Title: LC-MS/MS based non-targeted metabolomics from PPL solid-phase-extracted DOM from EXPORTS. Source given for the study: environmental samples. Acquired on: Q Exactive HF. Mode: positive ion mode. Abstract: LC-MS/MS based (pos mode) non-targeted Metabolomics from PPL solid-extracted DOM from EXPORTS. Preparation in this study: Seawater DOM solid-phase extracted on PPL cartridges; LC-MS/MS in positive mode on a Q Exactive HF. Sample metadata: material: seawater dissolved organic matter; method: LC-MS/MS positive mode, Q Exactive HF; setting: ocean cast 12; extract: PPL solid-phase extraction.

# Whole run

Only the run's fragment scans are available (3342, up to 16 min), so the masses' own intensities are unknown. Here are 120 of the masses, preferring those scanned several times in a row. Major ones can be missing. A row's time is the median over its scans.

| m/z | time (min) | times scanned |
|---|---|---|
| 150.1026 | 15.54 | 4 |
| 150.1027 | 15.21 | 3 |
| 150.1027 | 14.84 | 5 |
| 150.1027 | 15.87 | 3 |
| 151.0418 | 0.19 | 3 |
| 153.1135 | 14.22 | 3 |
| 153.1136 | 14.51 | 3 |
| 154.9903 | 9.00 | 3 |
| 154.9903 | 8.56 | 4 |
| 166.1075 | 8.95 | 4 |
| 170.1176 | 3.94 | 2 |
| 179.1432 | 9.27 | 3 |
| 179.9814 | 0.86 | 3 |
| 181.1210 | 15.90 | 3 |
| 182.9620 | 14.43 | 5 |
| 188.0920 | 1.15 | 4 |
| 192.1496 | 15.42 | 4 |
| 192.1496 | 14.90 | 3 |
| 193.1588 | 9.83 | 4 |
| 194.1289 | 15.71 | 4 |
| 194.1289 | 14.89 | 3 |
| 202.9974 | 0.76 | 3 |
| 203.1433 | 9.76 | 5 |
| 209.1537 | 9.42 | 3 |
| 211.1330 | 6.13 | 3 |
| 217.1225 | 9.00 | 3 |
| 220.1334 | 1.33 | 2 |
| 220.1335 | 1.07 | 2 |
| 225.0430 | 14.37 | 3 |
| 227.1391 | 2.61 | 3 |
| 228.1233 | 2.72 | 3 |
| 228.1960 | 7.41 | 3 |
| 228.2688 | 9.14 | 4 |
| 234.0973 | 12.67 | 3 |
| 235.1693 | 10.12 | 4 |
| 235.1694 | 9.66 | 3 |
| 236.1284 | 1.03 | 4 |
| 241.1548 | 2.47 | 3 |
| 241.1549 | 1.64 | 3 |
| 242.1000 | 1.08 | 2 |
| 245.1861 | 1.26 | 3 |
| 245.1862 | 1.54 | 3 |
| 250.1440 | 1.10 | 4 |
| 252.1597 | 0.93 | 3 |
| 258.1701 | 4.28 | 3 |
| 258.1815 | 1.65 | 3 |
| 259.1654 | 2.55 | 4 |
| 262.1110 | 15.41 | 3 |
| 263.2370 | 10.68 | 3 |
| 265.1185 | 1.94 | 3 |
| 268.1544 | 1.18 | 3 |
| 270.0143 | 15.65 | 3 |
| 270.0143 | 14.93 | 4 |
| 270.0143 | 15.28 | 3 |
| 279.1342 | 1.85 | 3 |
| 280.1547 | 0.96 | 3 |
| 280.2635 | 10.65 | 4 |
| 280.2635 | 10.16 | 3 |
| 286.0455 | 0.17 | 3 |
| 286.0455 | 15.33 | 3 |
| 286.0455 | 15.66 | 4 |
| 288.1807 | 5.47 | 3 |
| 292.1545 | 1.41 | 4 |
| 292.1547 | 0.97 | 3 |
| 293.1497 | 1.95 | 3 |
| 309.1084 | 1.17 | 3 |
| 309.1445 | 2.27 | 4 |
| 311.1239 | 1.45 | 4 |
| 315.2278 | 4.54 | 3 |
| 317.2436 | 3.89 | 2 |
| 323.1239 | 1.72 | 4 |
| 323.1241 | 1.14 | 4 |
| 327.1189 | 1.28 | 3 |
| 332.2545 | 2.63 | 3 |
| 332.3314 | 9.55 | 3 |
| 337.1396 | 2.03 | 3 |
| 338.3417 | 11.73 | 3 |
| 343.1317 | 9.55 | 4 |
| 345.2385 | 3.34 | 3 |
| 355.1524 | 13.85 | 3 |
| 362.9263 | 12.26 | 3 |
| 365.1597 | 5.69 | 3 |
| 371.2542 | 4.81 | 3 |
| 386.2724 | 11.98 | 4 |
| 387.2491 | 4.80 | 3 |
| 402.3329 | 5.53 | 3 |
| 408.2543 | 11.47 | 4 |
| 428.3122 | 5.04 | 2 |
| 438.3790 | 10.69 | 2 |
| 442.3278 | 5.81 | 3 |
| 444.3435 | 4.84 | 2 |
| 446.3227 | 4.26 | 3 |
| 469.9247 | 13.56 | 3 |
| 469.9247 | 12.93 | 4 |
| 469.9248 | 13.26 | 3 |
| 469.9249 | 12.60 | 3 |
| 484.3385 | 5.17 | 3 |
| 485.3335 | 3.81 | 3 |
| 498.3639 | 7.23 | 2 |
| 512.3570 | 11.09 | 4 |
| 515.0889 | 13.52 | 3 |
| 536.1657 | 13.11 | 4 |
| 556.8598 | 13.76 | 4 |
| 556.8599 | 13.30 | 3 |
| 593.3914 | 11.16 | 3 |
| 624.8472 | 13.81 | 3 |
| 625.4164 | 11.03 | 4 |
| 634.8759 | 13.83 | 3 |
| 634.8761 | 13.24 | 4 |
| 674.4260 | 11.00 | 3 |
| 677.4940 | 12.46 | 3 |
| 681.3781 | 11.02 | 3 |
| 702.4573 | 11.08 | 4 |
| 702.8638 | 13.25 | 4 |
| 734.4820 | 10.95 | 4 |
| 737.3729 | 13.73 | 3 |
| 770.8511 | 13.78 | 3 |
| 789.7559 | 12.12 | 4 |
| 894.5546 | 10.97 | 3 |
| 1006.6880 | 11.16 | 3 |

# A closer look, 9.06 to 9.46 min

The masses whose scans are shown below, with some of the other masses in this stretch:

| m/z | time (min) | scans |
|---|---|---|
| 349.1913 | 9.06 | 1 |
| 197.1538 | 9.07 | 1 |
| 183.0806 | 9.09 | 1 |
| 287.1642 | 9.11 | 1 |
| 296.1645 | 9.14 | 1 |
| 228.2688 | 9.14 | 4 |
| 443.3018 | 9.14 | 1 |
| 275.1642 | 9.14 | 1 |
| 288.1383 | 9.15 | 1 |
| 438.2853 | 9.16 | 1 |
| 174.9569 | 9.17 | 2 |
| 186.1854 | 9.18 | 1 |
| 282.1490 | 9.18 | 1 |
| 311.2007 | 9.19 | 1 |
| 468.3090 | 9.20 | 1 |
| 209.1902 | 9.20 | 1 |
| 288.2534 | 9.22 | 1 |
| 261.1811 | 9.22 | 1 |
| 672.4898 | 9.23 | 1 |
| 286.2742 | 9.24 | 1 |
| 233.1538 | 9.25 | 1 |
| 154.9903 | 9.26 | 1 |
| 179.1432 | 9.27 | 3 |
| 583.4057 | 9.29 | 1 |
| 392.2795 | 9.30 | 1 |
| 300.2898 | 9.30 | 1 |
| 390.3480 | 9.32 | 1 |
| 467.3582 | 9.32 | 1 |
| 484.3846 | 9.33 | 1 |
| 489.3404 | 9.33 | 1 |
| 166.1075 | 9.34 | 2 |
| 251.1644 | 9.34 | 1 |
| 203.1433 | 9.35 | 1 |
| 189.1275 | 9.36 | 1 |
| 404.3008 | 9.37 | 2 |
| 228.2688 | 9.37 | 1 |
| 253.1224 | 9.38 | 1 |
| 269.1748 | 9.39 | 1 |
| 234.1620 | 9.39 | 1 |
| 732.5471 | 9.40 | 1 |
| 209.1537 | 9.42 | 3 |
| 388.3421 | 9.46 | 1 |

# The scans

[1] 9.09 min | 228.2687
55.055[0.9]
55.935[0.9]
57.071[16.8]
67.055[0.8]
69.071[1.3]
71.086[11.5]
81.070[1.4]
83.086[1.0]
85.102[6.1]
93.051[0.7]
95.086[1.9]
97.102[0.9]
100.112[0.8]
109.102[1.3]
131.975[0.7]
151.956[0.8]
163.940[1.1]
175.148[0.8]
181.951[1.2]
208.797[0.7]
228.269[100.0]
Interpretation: Ion formula C15H34N+; adduct and structure open. Estimated probability 1.00. Likely class: Organonitrogen compounds.
Assigned peaks:
  m/z 228.269 C15H34N+ precursor
  m/z 100.112 C6H14N+
  m/z 97.102 C7H13+
  m/z 85.102 C6H13+
  m/z 83.086 C6H11+
  m/z 71.086 C5H11+
  m/z 69.071 C5H9+
  m/z 57.071 C4H9+
  m/z 55.055 C4H7+

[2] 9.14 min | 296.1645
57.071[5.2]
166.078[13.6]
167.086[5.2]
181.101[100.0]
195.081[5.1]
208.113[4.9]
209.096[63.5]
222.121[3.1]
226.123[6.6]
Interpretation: Ion formula C19H22NO2+; adduct and structure open. Estimated probability 1.00.
Assigned peaks:
  m/z 226.123 C15H16NO+ loss of C4H6O
  m/z 209.096 C15H13O+ loss of C4H9NO
  m/z 208.113 C15H14N+ loss of C4H8O2
  m/z 195.081 C14H11O+
  m/z 181.101 C14H13+
  m/z 167.086 C13H11+
  m/z 166.078 C13H10+•
  m/z 57.071 C4H9+

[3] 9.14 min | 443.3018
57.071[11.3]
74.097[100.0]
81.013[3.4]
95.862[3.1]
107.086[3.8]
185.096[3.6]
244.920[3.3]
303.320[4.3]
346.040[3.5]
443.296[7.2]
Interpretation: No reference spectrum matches. Ranked ion formulas (unconfirmed): C25H39N4O3+ 0.35. Fragments with one fitting formula: 74.097 C4H12N+, 57.071 C4H9+.

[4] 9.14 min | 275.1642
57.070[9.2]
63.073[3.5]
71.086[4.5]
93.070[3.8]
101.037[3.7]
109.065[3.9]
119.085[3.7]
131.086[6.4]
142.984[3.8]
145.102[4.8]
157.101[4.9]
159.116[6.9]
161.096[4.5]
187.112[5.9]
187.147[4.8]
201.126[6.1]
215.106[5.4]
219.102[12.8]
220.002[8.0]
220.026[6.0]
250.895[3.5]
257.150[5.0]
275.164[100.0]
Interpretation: Ion formula C17H23O3+; adduct and structure open. Estimated probability 0.95.
Chance of each structure for C17H22O3 [M+H]+:
  CC12CCC(=O)C=C1CCC1C2=CCCC1(C)C(=O)O: 0.09
  CC1=C2C3CCC(=O)C(C)=C3CCC2(C(=O)O)CCC1: 0.04
  other: 0.87
Assigned peaks:
  m/z 275.164 C17H23O3+ precursor
  m/z 219.102 C13H15O3+ loss of C4H8
  m/z 187.112 C13H15O+ loss of C4H8O2
  m/z 161.096 C11H13O+
  m/z 159.116 C12H15+
  m/z 157.101 C12H13+
  m/z 145.102 C11H13+
  m/z 131.086 C10H11+
  m/z 119.085 C9H11+
  m/z 109.065 C7H9O+
  m/z 93.070 C7H9+
  m/z 71.086 C5H11+
  m/z 57.070 C4H9+

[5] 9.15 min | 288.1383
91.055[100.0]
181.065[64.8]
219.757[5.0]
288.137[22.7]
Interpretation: Ion formula probably C20H18NO+. Estimated probability 0.81.
Assigned peaks:
  m/z 288.137 C20H18NO+ precursor
  m/z 181.065 C13H9O+
  m/z 91.055 C7H7+

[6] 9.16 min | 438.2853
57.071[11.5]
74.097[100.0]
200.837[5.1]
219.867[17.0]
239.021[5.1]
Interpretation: Ion formula probably C24H40NO6+. Estimated probability 0.63.
Assigned peaks:
  m/z 74.097 C4H12N+
  m/z 57.071 C4H9+

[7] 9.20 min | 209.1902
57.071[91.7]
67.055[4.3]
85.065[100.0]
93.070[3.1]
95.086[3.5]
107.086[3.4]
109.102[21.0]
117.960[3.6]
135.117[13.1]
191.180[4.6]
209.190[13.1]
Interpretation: Ion formula C14H25O+; adduct and structure open. Estimated probability 1.00.
Chance of each structure for C14H24O [M+H]+:
  7,11-dimethyldodeca-6,10-dien-5-one, CCCCC(=O)C=C(C)CCC=C(C)C: 0.21
  2,6,10-trimethylundeca-5,9-dien-4-one, CC(C)=CCCC(C)=CC(=O)CC(C)C: 0.03
  other: 0.76
Assigned peaks:
  m/z 209.190 C14H25O+ precursor
  m/z 191.180 C14H23+ loss of H2O
  m/z 135.117 C10H15+ loss of C4H10O
  m/z 109.102 C8H13+
  m/z 85.065 C5H9O+
  m/z 67.055 C5H7+
  m/z 57.071 C4H9+

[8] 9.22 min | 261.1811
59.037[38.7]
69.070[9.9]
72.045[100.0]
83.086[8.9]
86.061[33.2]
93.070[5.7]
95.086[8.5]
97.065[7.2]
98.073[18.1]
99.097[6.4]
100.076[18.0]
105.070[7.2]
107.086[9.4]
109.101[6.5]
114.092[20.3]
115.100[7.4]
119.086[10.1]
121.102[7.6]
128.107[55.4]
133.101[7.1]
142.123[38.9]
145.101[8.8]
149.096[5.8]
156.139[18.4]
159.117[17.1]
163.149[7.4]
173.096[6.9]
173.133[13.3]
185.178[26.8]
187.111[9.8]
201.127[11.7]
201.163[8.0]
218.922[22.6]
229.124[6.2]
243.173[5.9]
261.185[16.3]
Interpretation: C12H25N2O4+; most likely C12H24N2O4 as [M+H]+. No structure assigned. Estimated probability 0.88.
Assigned peaks:
  m/z 261.185 C12H25N2O4+ precursor
  m/z 156.139 C9H18NO+
  m/z 149.096 C10H13O+
  m/z 145.101 C11H13+
  m/z 142.123 C8H16NO+
  m/z 133.101 C10H13+
  m/z 128.107 C7H14NO+
  m/z 121.102 C9H13+
  m/z 119.086 C9H11+
  m/z 114.092 C6H12NO+
  m/z 109.101 C8H13+
  m/z 107.086 C8H11+
  m/z 105.070 C8H9+
  m/z 100.076 C5H10NO+
  m/z 97.065 C6H9O+
  m/z 95.086 C7H11+
  m/z 93.070 C7H9+
  m/z 86.061 C4H8NO+
  m/z 83.086 C6H11+
  m/z 72.045 C3H6NO+
  m/z 69.070 C5H9+

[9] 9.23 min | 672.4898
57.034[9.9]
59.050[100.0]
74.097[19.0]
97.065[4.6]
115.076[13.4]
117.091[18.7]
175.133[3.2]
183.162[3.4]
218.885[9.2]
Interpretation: C33H70NO12+; most likely C33H66O12 as [M+NH4]+. No structure assigned. Estimated probability 0.94. Likely class: Organooxygen compounds.
Chance of each structure for C33H66O12 [M+NH4]+:
  CC(O)COC(C)COC(C)COC(C)COC(C)COC(C)COC(C)COC(C)COC(C)COC(C)COCC1CO1 (in silico): 0.08
  CC(CO)OCC(C)OCC(C)OCC(C)OCC(C)OCC(C)OCC(C)OCC(C)OCC(C)OCC(C)OCC1CO1 (in silico): 0.03
  other: 0.89
Assigned peaks:
  m/z 117.091 C6H13O2+
  m/z 115.076 C6H11O2+
  m/z 97.065 C6H9O+
  m/z 59.050 C3H7O+
  m/z 57.034 C3H5O+

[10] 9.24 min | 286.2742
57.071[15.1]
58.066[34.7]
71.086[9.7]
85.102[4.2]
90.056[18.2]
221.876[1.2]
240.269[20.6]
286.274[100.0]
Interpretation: C17H36NO2+; most likely C17H35NO2 as [M+H]+. No structure assigned. Estimated probability 0.98. Likely class: Carboxylic acids and derivatives.
Assigned peaks:
  m/z 286.274 C17H36NO2+ precursor
  m/z 240.269 C16H34N+ loss of CH2O2
  m/z 90.056 C3H8NO2+
  m/z 85.102 C6H13+
  m/z 71.086 C5H11+
  m/z 58.066 C3H8N+
  m/z 57.071 C4H9+

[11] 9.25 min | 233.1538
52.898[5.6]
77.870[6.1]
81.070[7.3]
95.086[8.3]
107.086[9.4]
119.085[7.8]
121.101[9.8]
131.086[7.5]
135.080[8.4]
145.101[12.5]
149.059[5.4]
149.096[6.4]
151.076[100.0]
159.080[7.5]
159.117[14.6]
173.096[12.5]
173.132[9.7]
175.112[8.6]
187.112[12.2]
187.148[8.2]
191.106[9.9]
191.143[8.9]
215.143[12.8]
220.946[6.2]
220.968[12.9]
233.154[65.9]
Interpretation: Ion formula C15H21O2+; adduct and structure open. Estimated probability 1.00.
Chance of each structure for C15H20O2 [M+H]+:
  Helenine, C=C1C(=O)OC2CC3(C)CCCC(C)C3=CC12: 0.28
  other: 0.72
Assigned peaks:
  m/z 233.154 C15H21O2+ precursor
  m/z 215.143 C15H19O+ loss of H2O
  m/z 191.143 C13H19O+ loss of C2H2O
  m/z 191.106 C12H15O2+ loss of C3H6
  m/z 187.148 C14H19+ loss of CH2O2
  m/z 187.112 C13H15O+ loss of C2H6O
  m/z 175.112 C12H15O+ loss of C3H6O
  m/z 173.132 C13H17+ loss of C2H4O2
  m/z 173.096 C12H13O+ loss of C3H8O
  m/z 159.117 C12H15+ loss of C3H6O2
  m/z 151.076 C9H11O2+ loss of C6H10
  m/z 149.096 C10H13O+ loss of C5H8O
  m/z 145.101 C11H13+ loss of C4H8O2
  m/z 135.080 C9H11O+ loss of C6H10O
  m/z 131.086 C10H11+
  m/z 121.101 C9H13+
  m/z 119.085 C9H11+
  m/z 107.086 C8H11+
  m/z 95.086 C7H11+
  m/z 81.070 C6H9+

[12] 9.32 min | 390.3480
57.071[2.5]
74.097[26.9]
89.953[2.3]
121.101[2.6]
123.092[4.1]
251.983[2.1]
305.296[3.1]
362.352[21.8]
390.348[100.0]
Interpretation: Ion formula probably C24H44N3O+. Estimated probability 0.66.
Assigned peaks:
  m/z 390.348 C24H44N3O+ precursor
  m/z 305.296 C20H37N2+ loss of C4H7NO
  m/z 123.092 C7H11N2+
  m/z 121.101 C9H13+
  m/z 74.097 C4H12N+
  m/z 57.071 C4H9+

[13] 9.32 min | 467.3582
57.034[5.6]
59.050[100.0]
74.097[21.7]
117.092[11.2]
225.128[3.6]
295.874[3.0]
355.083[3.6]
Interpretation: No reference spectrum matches. No formula scored well. Fragments with one fitting formula: 117.092 C6H13O2+, 74.097 C4H12N+, 59.050 C3H7O+, 57.034 C3H5O+.

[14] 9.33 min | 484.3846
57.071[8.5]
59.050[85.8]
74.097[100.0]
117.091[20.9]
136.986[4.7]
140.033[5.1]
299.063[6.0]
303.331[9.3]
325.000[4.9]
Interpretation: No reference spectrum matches. No formula scored well. Fragments with one fitting formula: 117.091 C6H13O2+, 74.097 C4H12N+, 57.071 C4H9+.

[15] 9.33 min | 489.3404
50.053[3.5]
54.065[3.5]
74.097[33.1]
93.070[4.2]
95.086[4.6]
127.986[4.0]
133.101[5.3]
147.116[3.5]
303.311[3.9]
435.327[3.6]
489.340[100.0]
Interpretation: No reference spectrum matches. No formula scored well. Fragments with one fitting formula: 133.101 C10H13+, 95.086 C7H11+, 93.070 C7H9+, 74.097 C4H12N+.

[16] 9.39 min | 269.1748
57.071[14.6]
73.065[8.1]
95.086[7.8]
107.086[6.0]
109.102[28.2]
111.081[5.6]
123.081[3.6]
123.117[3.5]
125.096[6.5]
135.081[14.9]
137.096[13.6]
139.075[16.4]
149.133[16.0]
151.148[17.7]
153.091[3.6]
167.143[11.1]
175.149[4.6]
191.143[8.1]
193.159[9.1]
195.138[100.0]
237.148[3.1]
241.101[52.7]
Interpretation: C15H25O4+; most likely C15H24O4 as [M+H]+. No structure assigned. Estimated probability 0.89.
Assigned peaks:
  m/z 195.138 C12H19O2+ loss of C3H6O2
  m/z 193.159 C13H21O+ loss of C2H4O3
  m/z 191.143 C13H19O+ loss of C2H6O3
  m/z 175.149 C13H19+ loss of C2H6O4
  m/z 167.143 C11H19O+
  m/z 151.148 C11H19+
  m/z 149.133 C11H17+
  m/z 139.075 C8H11O2+
  m/z 137.096 C9H13O+
  m/z 135.081 C9H11O+
  m/z 125.096 C8H13O+
  m/z 111.081 C7H11O+
  m/z 109.102 C8H13+
  m/z 107.086 C8H11+
  m/z 95.086 C7H11+
  m/z 73.065 C4H9O+
  m/z 57.071 C4H9+

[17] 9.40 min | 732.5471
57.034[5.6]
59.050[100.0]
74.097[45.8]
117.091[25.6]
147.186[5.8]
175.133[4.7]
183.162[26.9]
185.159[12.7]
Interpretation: Ion formula C36H78NO13+; adduct and structure open. Estimated probability 0.96. Likely class: Organooxygen compounds.
Assigned peaks:
  m/z 175.133 C9H19O3+
  m/z 117.091 C6H13O2+
  m/z 59.050 C3H7O+
  m/z 57.034 C3H5O+

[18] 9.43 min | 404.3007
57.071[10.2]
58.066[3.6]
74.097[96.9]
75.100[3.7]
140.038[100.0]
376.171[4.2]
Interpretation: Ion formula probably C21H42NO6+. Estimated probability 0.54.
Assigned peaks:
  m/z 74.097 C4H12N+
  m/z 57.071 C4H9+

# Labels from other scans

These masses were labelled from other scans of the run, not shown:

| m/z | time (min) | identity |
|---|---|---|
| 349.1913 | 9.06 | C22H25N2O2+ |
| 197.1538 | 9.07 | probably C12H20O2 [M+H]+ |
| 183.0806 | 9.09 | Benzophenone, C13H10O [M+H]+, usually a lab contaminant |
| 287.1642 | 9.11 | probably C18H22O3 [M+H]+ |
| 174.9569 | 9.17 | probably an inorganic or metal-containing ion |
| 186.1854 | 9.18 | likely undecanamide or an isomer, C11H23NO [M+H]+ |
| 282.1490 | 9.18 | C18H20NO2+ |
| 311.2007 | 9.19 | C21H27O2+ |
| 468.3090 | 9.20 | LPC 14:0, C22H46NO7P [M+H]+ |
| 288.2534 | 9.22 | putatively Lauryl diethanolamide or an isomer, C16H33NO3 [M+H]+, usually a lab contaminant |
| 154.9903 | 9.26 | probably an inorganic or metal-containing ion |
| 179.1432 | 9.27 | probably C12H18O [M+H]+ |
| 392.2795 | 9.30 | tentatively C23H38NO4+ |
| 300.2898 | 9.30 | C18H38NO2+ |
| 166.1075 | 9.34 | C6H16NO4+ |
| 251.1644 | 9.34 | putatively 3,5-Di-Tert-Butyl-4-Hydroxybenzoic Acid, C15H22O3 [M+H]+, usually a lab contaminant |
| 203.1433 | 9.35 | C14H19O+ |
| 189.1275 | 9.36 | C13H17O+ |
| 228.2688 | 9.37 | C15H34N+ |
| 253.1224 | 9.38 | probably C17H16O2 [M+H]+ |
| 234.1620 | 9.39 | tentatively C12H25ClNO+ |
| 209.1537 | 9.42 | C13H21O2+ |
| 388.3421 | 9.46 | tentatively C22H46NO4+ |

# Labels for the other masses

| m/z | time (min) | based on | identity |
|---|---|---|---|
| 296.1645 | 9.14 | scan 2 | C19H22NO2+ |
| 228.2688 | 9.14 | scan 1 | C15H34N+ |
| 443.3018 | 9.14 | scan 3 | unknown |
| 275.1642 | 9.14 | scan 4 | C17H23O3+ |
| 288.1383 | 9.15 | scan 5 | tentatively C20H18NO+ |
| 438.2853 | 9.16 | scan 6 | tentatively C24H40NO6+ |
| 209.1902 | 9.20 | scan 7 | C14H25O+ |
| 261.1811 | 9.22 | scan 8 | probably C12H24N2O4 [M+H]+ |
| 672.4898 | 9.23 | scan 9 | probably C33H66O12 [M+NH4]+ |
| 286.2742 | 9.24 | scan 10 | probably C17H35NO2 [M+H]+ |
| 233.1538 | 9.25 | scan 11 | C15H21O2+ |
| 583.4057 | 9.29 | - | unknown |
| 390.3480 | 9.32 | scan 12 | tentatively C24H44N3O+ |
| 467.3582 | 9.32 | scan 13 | unknown |
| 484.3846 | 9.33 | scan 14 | unknown |
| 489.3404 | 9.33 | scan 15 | unknown |
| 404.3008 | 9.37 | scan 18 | tentatively C21H42NO6+ |
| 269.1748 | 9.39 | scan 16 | probably C15H24O4 [M+H]+ |
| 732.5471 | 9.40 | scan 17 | C36H78NO13+ |